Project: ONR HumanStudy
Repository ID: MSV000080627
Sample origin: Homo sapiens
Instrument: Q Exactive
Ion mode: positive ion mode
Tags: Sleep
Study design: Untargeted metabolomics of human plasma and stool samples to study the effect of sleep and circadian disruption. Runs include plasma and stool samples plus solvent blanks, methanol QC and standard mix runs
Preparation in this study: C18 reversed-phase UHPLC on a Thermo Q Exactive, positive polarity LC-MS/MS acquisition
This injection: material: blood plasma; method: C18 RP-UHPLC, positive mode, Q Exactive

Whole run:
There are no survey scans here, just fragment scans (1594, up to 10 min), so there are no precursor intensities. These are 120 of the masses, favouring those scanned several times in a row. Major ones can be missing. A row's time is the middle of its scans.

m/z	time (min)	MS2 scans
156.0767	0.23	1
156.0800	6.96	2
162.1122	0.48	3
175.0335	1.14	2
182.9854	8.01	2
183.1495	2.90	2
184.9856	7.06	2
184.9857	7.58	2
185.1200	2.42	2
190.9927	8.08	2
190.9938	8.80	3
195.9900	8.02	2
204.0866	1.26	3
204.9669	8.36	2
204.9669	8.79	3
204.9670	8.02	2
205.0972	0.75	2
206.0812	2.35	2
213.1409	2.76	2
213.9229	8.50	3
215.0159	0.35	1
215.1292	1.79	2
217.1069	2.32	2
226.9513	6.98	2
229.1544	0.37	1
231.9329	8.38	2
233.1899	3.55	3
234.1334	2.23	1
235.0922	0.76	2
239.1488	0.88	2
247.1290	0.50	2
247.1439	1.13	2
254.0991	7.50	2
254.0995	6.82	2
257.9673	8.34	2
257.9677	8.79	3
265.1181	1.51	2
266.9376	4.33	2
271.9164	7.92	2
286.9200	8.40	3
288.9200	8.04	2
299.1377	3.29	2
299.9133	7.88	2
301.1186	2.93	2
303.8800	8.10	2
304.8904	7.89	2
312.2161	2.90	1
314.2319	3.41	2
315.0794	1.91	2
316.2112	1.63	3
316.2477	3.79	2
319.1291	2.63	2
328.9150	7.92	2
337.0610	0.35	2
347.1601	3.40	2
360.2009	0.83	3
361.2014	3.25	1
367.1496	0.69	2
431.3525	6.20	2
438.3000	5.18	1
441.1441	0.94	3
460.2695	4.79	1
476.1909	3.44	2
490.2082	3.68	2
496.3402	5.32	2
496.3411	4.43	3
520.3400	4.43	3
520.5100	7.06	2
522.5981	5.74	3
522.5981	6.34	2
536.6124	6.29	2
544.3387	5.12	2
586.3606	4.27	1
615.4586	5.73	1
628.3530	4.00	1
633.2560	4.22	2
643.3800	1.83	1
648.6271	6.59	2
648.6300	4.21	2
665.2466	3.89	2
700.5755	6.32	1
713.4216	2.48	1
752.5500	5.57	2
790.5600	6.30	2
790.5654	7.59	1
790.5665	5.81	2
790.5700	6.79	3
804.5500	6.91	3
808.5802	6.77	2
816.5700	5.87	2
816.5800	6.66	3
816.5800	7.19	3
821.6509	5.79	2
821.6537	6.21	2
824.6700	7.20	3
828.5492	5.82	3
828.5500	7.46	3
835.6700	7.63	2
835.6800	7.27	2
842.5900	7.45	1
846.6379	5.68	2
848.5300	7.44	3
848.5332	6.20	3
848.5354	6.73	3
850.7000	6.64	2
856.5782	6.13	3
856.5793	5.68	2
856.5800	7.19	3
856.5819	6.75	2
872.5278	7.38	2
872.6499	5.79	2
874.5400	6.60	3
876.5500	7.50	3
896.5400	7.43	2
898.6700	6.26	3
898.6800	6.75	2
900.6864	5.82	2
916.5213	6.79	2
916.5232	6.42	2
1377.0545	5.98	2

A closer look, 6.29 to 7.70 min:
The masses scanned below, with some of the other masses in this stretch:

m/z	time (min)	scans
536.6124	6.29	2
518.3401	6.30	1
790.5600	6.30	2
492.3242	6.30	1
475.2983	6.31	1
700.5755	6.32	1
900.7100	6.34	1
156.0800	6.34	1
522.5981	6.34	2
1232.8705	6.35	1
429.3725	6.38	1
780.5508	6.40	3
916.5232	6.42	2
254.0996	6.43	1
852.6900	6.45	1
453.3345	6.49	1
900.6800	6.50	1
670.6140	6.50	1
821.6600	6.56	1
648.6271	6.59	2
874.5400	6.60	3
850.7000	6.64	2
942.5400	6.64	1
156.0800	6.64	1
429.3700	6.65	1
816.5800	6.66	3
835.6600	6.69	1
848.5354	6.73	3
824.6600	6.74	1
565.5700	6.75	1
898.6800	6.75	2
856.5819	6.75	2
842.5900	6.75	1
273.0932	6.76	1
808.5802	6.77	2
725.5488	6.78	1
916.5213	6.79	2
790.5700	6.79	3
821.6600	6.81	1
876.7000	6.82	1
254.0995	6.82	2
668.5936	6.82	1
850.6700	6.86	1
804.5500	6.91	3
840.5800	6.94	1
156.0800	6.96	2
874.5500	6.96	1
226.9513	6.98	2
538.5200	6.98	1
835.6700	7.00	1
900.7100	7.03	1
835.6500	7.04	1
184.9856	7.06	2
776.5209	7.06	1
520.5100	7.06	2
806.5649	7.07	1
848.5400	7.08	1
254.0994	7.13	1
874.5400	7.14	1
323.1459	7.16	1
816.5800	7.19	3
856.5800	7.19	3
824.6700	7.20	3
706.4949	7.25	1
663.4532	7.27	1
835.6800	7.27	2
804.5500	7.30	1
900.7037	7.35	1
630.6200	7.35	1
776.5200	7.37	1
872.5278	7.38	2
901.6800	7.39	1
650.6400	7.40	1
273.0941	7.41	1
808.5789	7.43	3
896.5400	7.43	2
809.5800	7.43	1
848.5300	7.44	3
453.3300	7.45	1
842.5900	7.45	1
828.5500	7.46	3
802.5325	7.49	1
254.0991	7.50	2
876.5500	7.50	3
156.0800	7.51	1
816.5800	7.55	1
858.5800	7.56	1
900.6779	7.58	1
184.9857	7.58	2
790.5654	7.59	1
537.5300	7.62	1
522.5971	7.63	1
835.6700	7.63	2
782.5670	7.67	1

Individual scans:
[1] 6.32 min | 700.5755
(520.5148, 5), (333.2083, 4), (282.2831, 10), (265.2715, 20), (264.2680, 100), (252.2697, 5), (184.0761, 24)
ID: Level 3: HexCer 18:1;O2/16:0 | C40H77NO8 | [M+H]+. Double-bond positions are not determined.
Fragment ions: 252.2697: C17H34N+; 264.2680: C18H34N+

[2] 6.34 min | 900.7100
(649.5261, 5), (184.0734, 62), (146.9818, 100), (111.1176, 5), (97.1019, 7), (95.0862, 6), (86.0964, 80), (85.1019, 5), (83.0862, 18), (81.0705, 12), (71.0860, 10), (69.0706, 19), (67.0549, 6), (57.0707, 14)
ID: Fragments with one fitting formula: 111.1176 C8H15+, 97.1019 C7H13+, 95.0862 C7H11+, 86.0964 C5H12N+, 85.1019 C6H13+, 83.0862 C6H11+, 81.0705 C6H9+, 71.0860 C5H11+, 69.0706 C5H9+, 67.0549 C5H7+, 57.0707 C4H9+.

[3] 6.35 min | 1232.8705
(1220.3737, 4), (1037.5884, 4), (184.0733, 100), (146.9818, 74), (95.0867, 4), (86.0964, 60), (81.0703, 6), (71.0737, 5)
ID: Fragments with one fitting formula: 86.0964 C5H12N+, 81.0703 C6H9+.

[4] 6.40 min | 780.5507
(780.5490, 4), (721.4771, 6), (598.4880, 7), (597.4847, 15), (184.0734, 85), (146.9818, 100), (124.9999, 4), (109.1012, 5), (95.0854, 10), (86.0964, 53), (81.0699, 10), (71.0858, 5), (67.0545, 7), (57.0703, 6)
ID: C42H80NNaO8P+; most likely C42H80NO8P as [M+Na]+. No structure assigned. Likely class: Glycerophospholipids.
Fragment ions: 57.0703: C4H9+; 67.0545: C5H7+; 71.0858: C5H11+; 81.0699: C6H9+; 86.0964: C5H12N+; 95.0854: C7H11+; 109.1012: C8H13+; 146.9818: C2H5NaO4P+; 721.4771: C39H71NaO8P+ loss of C3H9N; 780.5490: precursor

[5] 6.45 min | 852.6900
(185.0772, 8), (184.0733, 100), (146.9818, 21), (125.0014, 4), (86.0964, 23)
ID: A weak lead: PC O-42:4, C50H94NO7P, [M+H]+.
Fragment ions: 86.0964: C5H12N+; 184.0733: C5H15NO4P+

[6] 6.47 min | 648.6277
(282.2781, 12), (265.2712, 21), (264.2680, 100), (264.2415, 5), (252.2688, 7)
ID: Lipid: Cer 18:1;O2/24:1 (C42H81NO3, [M+H]+). Double-bond positions are not determined.
Fragment ions: 252.2688: C17H34N+; 264.2680: C18H34N+; 282.2781: C18H36NO+

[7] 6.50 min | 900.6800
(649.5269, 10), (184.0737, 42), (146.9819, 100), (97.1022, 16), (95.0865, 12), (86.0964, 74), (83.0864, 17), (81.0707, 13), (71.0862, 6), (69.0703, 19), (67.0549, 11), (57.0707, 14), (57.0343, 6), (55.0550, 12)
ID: Likely the lipid PC O-44:5 (C52H96NO7P, [M+Na]+). Another ion of the same compound would help confirm this.
Fragment ions: 55.0550: C4H7+; 57.0343: C3H5O+; 57.0707: C4H9+; 67.0549: C5H7+; 69.0703: C5H9+; 71.0862: C5H11+; 81.0707: C6H9+; 83.0864: C6H11+; 86.0964: C5H12N+; 95.0865: C7H11+; 146.9819: C2H5NaO4P+; 649.5269: C38H75NaO4P+

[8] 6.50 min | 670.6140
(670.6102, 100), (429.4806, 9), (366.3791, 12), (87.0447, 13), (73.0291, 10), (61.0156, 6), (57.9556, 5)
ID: Elutes with scan 6, and together they fit one molecule, C42H81NO3, as [M+H]+ there and [M+Na]+ here. A weak lead: Cer 42:2;O2, C42H81NO3, [M+Na]+. Another ion of the same compound would help confirm this.
Fragment ions: 73.0291: C3H5O2+; 87.0447: C4H7O2+; 670.6102: precursor

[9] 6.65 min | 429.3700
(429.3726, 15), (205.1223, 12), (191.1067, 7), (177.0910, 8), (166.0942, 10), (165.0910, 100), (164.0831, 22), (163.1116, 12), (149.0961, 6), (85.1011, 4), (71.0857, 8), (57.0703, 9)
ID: The ion is C29H49O2+. Likely class: Prenol lipids.
Possible structures for C29H48O2 [M+H]+ (probability): Cc1c(C)c2c(c(C)c1O)CCC(C)(C=CCC(C)CCCC(C)CCCC(C)C)O2, p=26%; something else, p=74%
Fragment ions: 57.0703: C4H9+; 71.0857: C5H11+; 85.1011: C6H13+; 149.0961: C10H13O+; 163.1116: C11H15O+; 164.0831: C10H12O2+•; 165.0910: C10H13O2+; 177.0910: C11H13O2+; 191.1067: C12H15O2+; 205.1223: C13H17O2+; 429.3726: precursor

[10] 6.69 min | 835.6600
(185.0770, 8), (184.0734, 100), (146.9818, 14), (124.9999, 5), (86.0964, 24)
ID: Best ion formula, uncertain: C47H93N2NaO6P+.
Fragment ions: 86.0964: C5H12N+; 146.9818: C2H5NaO4P+

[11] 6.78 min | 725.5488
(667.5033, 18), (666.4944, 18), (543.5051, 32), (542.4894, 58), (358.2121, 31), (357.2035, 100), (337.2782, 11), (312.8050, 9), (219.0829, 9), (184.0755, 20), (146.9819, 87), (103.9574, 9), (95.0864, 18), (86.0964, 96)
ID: Fragments with one fitting formula: 95.0864 C7H11+, 86.0964 C5H12N+.

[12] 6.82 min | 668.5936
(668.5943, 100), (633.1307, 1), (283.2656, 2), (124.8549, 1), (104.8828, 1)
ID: The ion is C42H79NNaO3+. Another ion of the same compound would help confirm this.

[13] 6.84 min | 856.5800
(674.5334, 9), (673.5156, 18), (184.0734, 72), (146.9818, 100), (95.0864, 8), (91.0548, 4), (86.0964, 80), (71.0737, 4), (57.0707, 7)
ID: C48H84NNaO8P+; most likely C48H84NO8P as [M+Na]+. No structure assigned. Likely class: Glycerophospholipids.
Fragment ions: 57.0707: C4H9+; 86.0964: C5H12N+; 91.0548: C7H7+; 95.0864: C7H11+; 146.9818: C2H5NaO4P+

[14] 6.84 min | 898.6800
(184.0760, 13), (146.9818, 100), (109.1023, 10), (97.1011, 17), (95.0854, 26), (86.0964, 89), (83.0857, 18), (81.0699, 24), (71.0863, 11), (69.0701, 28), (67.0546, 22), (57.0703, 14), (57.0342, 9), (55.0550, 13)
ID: Fragments with one fitting formula: 97.1011 C7H13+, 95.0854 C7H11+, 86.0964 C5H12N+, 83.0857 C6H11+, 81.0699 C6H9+, 71.0863 C5H11+, 69.0701 C5H9+, 67.0546 C5H7+, 57.0703 C4H9+, 57.0342 C3H5O+, 55.0550 C4H7+.

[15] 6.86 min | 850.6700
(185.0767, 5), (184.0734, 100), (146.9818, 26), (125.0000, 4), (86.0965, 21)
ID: Likely the lipid PC O-42:5 (C50H92NO7P, [M+H]+).
Fragment ions: 86.0965: C5H12N+; 125.0000: C2H6O4P+; 184.0734: C5H15NO4P+

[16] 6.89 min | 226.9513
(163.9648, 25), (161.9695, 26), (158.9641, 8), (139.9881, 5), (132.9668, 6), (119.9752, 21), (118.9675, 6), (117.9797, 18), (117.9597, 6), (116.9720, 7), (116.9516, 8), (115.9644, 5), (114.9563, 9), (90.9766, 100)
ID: Likely salt cluster ion.

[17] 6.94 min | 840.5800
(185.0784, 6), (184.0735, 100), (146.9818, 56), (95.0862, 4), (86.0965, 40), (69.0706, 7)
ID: Fragments with one fitting formula: 86.0965 C5H12N+, 69.0706 C5H9+.

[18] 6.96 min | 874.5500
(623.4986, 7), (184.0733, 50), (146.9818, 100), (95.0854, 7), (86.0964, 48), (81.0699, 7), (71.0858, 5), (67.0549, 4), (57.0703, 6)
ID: Fragments with one fitting formula: 95.0854 C7H11+, 86.0964 C5H12N+, 81.0699 C6H9+, 71.0858 C5H11+, 57.0703 C4H9+.

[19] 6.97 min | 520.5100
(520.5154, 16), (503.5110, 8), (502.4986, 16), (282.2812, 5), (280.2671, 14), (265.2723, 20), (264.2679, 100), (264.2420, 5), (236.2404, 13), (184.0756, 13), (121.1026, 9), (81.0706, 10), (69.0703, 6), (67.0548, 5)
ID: Fragments are those of a ceramide. Mass fits Cer 18:1;O2/16:0, C34H67NO3, as [M+H-H2O]+. Double-bond positions are not determined.
Fragment ions: 67.0548: C5H7+; 69.0703: C5H9+; 81.0706: C6H9+; 264.2679: C18H34N+; 502.4986: C34H64NO+ loss of H2O

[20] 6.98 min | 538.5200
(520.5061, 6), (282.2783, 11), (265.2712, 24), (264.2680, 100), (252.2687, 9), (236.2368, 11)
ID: Elutes with scan 19, and the two masses fit one molecule, C34H67NO3, as [M+H-H2O]+ there and [M+H]+ here. Lipid: Cer 18:1;O2/16:0 (C34H67NO3, [M+H]+).
Fragment ions: 236.2368: C16H30N+; 252.2687: C17H34N+; 264.2680: C18H34N+; 282.2783: C18H36NO+; 520.5061: C34H66NO2+ loss of H2O

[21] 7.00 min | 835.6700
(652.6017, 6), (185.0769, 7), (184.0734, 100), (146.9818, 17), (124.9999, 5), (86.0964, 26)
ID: Best ion formula, uncertain: C47H93N2NaO6P+.
Fragment ions: 86.0964: C5H12N+; 146.9818: C2H5NaO4P+

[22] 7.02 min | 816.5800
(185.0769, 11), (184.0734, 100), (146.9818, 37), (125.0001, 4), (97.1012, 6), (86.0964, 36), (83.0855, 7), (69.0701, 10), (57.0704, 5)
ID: Fragments with one fitting formula: 97.1012 C7H13+, 86.0964 C5H12N+, 83.0855 C6H11+, 69.0701 C5H9+.

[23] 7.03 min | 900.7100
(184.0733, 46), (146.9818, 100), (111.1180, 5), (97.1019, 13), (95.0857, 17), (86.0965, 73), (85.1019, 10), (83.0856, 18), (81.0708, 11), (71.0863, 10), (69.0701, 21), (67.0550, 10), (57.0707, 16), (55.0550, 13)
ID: Fragments with one fitting formula: 97.1019 C7H13+, 95.0857 C7H11+, 86.0965 C5H12N+, 85.1019 C6H13+, 83.0856 C6H11+, 81.0708 C6H9+, 71.0863 C5H11+, 69.0701 C5H9+, 67.0550 C5H7+, 57.0707 C4H9+, 55.0550 C4H7+.

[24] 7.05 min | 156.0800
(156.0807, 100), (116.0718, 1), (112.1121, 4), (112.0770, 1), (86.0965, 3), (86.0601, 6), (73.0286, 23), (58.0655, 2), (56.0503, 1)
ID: Unknown.

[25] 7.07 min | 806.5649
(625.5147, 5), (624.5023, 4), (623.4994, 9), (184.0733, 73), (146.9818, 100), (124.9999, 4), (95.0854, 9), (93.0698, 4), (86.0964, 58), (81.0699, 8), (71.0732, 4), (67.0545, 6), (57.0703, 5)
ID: Best ion formula, uncertain: C46H81NO8P+. Likely class: Glycerophospholipids.
Fragment ions: 57.0703: C4H9+; 67.0545: C5H7+; 81.0699: C6H9+; 86.0964: C5H12N+; 93.0698: C7H9+; 95.0854: C7H11+; 124.9999: C2H6O4P+; 184.0733: C5H15NO4P+; 623.4994: C34H72O7P+; 625.5147: C34H74O7P+

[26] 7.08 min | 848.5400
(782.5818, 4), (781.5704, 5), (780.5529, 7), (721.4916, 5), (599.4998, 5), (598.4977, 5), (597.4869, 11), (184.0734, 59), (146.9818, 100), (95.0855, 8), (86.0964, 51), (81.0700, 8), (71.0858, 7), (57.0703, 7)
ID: Best ion formula, uncertain: C45H80NNaO10P+. Another ion of the same compound would help confirm this.
Fragment ions: 57.0703: C4H9+; 71.0858: C5H11+; 81.0700: C6H9+; 86.0964: C5H12N+; 95.0855: C7H11+; 146.9818: C2H5NaO4P+

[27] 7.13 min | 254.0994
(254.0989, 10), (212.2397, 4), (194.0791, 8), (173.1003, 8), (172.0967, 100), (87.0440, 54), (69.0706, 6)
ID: [M+Na]+ of C10H17NO5; best candidate, uncertain: 2-[acetyl(2-acetyloxyethyl)amino]ethyl acetate, CC(=O)OCCN(CCOC(C)=O)C(C)=O. Likely class: Carboxylic acids and derivatives.
Possible structures for C10H17NO5 [M+Na]+ (probability): 2-[acetyl(2-acetyloxyethyl)amino]ethyl acetate, CC(=O)OCCN(CCOC(C)=O)C(C)=O, p=64%; something else, p=36%
Fragment ions: 69.0706: C5H9+; 87.0440: C4H7O2+; 172.0967: C8H14NO3+ loss of C2H3NaO2; 194.0791: C8H13NNaO3+ loss of C2H4O2; 254.0989: precursor

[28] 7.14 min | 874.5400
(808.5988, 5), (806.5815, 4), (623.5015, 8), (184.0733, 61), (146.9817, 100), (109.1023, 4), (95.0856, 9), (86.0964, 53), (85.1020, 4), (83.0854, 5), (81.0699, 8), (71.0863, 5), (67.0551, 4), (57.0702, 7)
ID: Fragments with one fitting formula: 95.0856 C7H11+, 86.0964 C5H12N+, 83.0854 C6H11+, 81.0699 C6H9+, 57.0702 C4H9+.

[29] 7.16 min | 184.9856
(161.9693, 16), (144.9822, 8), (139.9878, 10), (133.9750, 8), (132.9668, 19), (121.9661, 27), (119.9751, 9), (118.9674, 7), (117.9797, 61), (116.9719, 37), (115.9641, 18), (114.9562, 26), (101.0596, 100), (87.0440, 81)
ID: Likely inorganic or metal-containing ion.

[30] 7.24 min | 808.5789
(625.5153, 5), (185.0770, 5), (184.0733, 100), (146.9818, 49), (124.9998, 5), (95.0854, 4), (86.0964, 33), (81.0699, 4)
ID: Best ion formula, uncertain: C44H84NNaO8P+.
Fragment ions: 81.0699: C6H9+; 86.0964: C5H12N+; 95.0854: C7H11+; 146.9818: C2H5NaO4P+

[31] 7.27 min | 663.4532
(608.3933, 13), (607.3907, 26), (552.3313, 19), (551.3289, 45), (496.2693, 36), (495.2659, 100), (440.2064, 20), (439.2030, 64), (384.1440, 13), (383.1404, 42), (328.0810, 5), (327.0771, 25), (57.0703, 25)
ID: Level 2: Tris(2,4-di-tert-butylphenyl)phosphate | C42H63O4P | [M+H]+ | CC(C)(C)c1ccc(OP(=O)(Oc2ccc(C(C)(C)C)cc2C(C)(C)C)Oc2ccc(C(C)(C)C)cc2C(C)(C)C)c(C(C)(C)C)c1 Isomers are not excluded. Compound class: Organic acids and derivatives / Organic phosphoric acids and derivatives.
Fragment ions: 327.0771: C18H16O4P+; 383.1404: C22H24O4P+; 439.2030: C26H32O4P+; 495.2659: C30H40O4P+; 551.3289: C34H48O4P+; 607.3907: C38H56O4P+ loss of C4H8

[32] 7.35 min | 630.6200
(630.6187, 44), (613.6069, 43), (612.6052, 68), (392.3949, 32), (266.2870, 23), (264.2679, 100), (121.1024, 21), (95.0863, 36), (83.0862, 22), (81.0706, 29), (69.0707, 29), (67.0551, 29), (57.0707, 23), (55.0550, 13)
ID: ceramide; Cer 18:1;O2/24:1; C42H81NO3; [M+H-H2O]+. Double-bond positions are not determined.
Fragment ions: 55.0550: C4H7+; 57.0707: C4H9+; 67.0551: C5H7+; 69.0707: C5H9+; 81.0706: C6H9+; 83.0862: C6H11+; 95.0863: C7H11+; 264.2679: C18H34N+; 612.6052: C42H78NO+ loss of H2O; 630.6187: precursor

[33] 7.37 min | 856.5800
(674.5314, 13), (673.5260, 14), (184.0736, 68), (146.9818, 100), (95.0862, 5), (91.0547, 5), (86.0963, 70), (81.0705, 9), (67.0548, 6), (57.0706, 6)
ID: Lipid PC 40:6 (C48H84NO8P, [M+Na]+); chains and positions are not fixed.
Fragment ions: 57.0706: C4H9+; 67.0548: C5H7+; 81.0705: C6H9+; 86.0963: C5H12N+; 91.0547: C7H7+; 95.0862: C7H11+; 146.9818: C2H5NaO4P+

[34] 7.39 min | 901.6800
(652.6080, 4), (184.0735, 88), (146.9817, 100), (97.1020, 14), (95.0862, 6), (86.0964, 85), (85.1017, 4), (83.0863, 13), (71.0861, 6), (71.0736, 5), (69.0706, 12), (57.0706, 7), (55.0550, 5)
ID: Fragments with one fitting formula: 97.1020 C7H13+, 95.0862 C7H11+, 86.0964 C5H12N+, 83.0863 C6H11+, 71.0861 C5H11+, 69.0706 C5H9+, 57.0706 C4H9+, 55.0550 C4H7+.

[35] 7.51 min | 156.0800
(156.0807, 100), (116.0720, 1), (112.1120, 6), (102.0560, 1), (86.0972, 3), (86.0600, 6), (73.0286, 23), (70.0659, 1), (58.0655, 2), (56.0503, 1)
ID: Unassigned.

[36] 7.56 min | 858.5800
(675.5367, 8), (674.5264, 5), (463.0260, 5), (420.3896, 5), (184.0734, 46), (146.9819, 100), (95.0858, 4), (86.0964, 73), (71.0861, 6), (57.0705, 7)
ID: Fragments with one fitting formula: 86.0964 C5H12N+, 71.0861 C5H11+, 57.0705 C4H9+.

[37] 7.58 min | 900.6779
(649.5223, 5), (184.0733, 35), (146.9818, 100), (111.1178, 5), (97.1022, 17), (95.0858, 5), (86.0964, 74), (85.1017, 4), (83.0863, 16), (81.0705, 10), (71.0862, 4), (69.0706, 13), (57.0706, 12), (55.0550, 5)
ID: Likely the lipid PC O-44:5 (C52H96NO7P, [M+Na]+). Another ion of the same compound would help confirm this.
Fragment ions: 55.0550: C4H7+; 57.0706: C4H9+; 69.0706: C5H9+; 71.0862: C5H11+; 81.0705: C6H9+; 83.0863: C6H11+; 85.1017: C6H13+; 86.0964: C5H12N+; 95.0858: C7H11+; 111.1178: C8H15+; 146.9818: C2H5NaO4P+

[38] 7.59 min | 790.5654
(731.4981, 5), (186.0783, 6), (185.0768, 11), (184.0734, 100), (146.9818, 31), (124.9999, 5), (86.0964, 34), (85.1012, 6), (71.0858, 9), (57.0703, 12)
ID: Best ion formula, uncertain: C44H82NNaO7P+. Likely class: Glycerophospholipids.
Fragment ions: 57.0703: C4H9+; 71.0858: C5H11+; 85.1012: C6H13+; 86.0964: C5H12N+; 146.9818: C2H5NaO4P+; 731.4981: C41H73NaO7P+ loss of C3H9N

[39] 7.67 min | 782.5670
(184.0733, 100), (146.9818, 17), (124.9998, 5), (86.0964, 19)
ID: The ion is C42H82NNaO8P+. Likely class: Glycerophospholipids.
Fragment ions: 86.0964: C5H12N+; 146.9818: C2H5NaO4P+

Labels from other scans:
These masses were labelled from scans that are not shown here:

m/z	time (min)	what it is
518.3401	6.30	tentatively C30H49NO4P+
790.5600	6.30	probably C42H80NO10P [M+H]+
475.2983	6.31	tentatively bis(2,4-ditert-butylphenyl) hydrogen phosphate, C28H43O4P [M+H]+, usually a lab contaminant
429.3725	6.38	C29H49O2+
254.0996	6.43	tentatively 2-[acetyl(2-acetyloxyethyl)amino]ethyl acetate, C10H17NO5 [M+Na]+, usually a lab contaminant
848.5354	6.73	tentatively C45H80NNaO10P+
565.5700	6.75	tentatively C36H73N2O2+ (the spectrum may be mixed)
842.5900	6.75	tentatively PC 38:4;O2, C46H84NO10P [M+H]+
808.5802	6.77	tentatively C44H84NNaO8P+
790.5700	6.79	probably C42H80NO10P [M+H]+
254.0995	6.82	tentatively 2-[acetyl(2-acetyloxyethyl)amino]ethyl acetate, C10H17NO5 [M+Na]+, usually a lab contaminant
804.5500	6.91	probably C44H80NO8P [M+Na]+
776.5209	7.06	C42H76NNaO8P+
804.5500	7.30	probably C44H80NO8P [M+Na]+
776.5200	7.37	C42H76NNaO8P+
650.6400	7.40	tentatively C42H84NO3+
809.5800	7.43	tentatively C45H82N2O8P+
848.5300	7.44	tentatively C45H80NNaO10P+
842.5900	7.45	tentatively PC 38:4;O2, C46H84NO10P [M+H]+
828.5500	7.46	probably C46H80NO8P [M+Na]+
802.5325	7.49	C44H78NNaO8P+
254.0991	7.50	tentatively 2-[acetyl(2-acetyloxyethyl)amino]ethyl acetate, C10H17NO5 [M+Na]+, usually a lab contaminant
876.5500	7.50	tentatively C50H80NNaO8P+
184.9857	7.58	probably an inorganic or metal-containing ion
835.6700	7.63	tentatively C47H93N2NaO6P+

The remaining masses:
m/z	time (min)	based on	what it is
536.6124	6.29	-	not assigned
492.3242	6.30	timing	probably [M+NH4]+ of the molecule that gives 475.2983 (C28H43O4P), usually a lab contaminant
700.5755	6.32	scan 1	HexCer 18:1;O2/16:0, C40H77NO8 [M+H]+
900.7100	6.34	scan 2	not assigned
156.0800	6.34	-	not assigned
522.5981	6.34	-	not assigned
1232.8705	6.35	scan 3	not assigned
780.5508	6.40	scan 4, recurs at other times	probably C42H80NO8P [M+Na]+ (perhaps background, or a peak's tail)
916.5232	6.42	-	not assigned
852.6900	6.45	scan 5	tentatively PC O-42:4, C50H94NO7P [M+H]+
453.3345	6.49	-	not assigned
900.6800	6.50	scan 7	likely PC O-44:5, C52H96NO7P [M+Na]+
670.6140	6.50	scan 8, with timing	probably [M+Na]+ of the molecule that gives 648.6271 (Cer 18:1;O2/24:1)
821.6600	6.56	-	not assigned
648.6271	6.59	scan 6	Cer 18:1;O2/24:1, C42H81NO3 [M+H]+
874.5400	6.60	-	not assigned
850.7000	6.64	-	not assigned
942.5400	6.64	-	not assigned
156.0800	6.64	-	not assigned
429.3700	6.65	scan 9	C29H49O2+
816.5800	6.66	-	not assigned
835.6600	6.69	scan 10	tentatively C47H93N2NaO6P+
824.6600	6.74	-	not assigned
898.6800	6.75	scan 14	not assigned
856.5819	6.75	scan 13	probably C48H84NO8P [M+Na]+
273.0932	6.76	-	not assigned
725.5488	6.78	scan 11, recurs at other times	not assigned (perhaps background, or a peak's tail)
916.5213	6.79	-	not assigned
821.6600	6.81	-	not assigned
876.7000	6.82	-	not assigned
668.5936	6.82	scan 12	probably C42H79NNaO3+
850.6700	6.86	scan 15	likely PC O-42:5, C50H92NO7P [M+H]+
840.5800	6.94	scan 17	not assigned
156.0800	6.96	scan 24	not assigned
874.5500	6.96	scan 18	not assigned
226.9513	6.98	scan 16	probably a salt cluster ion
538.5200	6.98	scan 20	Cer 18:1;O2/16:0, C34H67NO3 [M+H]+
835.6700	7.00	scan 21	tentatively C47H93N2NaO6P+
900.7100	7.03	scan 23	not assigned
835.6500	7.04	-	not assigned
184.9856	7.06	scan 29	probably an inorganic or metal-containing ion
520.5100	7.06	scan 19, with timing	probably [M+H-H2O]+ of the molecule that gives 538.5200 (Cer 18:1;O2/16:0)
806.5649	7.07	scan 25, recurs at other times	tentatively C46H81NO8P+ (perhaps background, or a peak's tail)
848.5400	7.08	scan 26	tentatively C45H80NNaO10P+
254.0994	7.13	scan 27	tentatively 2-[acetyl(2-acetyloxyethyl)amino]ethyl acetate, C10H17NO5 [M+Na]+, usually a lab contaminant
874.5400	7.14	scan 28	not assigned
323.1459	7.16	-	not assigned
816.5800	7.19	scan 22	not assigned
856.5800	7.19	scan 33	PC 40:6, C48H84NO8P [M+Na]+
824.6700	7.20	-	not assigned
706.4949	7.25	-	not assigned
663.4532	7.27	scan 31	putatively Tris(2,4-di-tert-butylphenyl)phosphate, C42H63O4P [M+H]+, usually a lab contaminant
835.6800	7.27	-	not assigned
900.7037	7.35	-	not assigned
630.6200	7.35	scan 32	Cer 18:1;O2/24:1, C42H81NO3 [M+H-H2O]+
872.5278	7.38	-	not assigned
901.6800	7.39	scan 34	not assigned
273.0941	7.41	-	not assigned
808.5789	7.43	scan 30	tentatively C44H84NNaO8P+
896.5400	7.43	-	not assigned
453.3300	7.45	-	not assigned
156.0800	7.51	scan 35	not assigned
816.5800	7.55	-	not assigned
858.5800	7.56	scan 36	not assigned
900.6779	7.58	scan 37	likely PC O-44:5, C52H96NO7P [M+Na]+
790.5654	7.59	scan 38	tentatively C44H82NNaO7P+
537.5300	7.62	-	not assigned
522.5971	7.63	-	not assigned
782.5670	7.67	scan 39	C42H82NNaO8P+

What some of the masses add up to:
- At 6.31 min, 2 masses probably come from one molecule, tentatively bis(2,4-ditert-butylphenyl) hydrogen phosphate (C28H43O4P), usually a lab contaminant: 475.2983 [M+H]+ and 492.3242 [M+NH4]+.
- At 6.59 min, 2 masses probably come from one molecule, Cer 18:1;O2/24:1 (C42H81NO3): 648.6271 [M+H]+ and 670.6140 [M+Na]+.
- At 6.98 min, 2 masses probably come from one molecule, Cer 18:1;O2/16:0 (C34H67NO3): 538.5200 [M+H]+ and 520.5100 [M+H-H2O]+.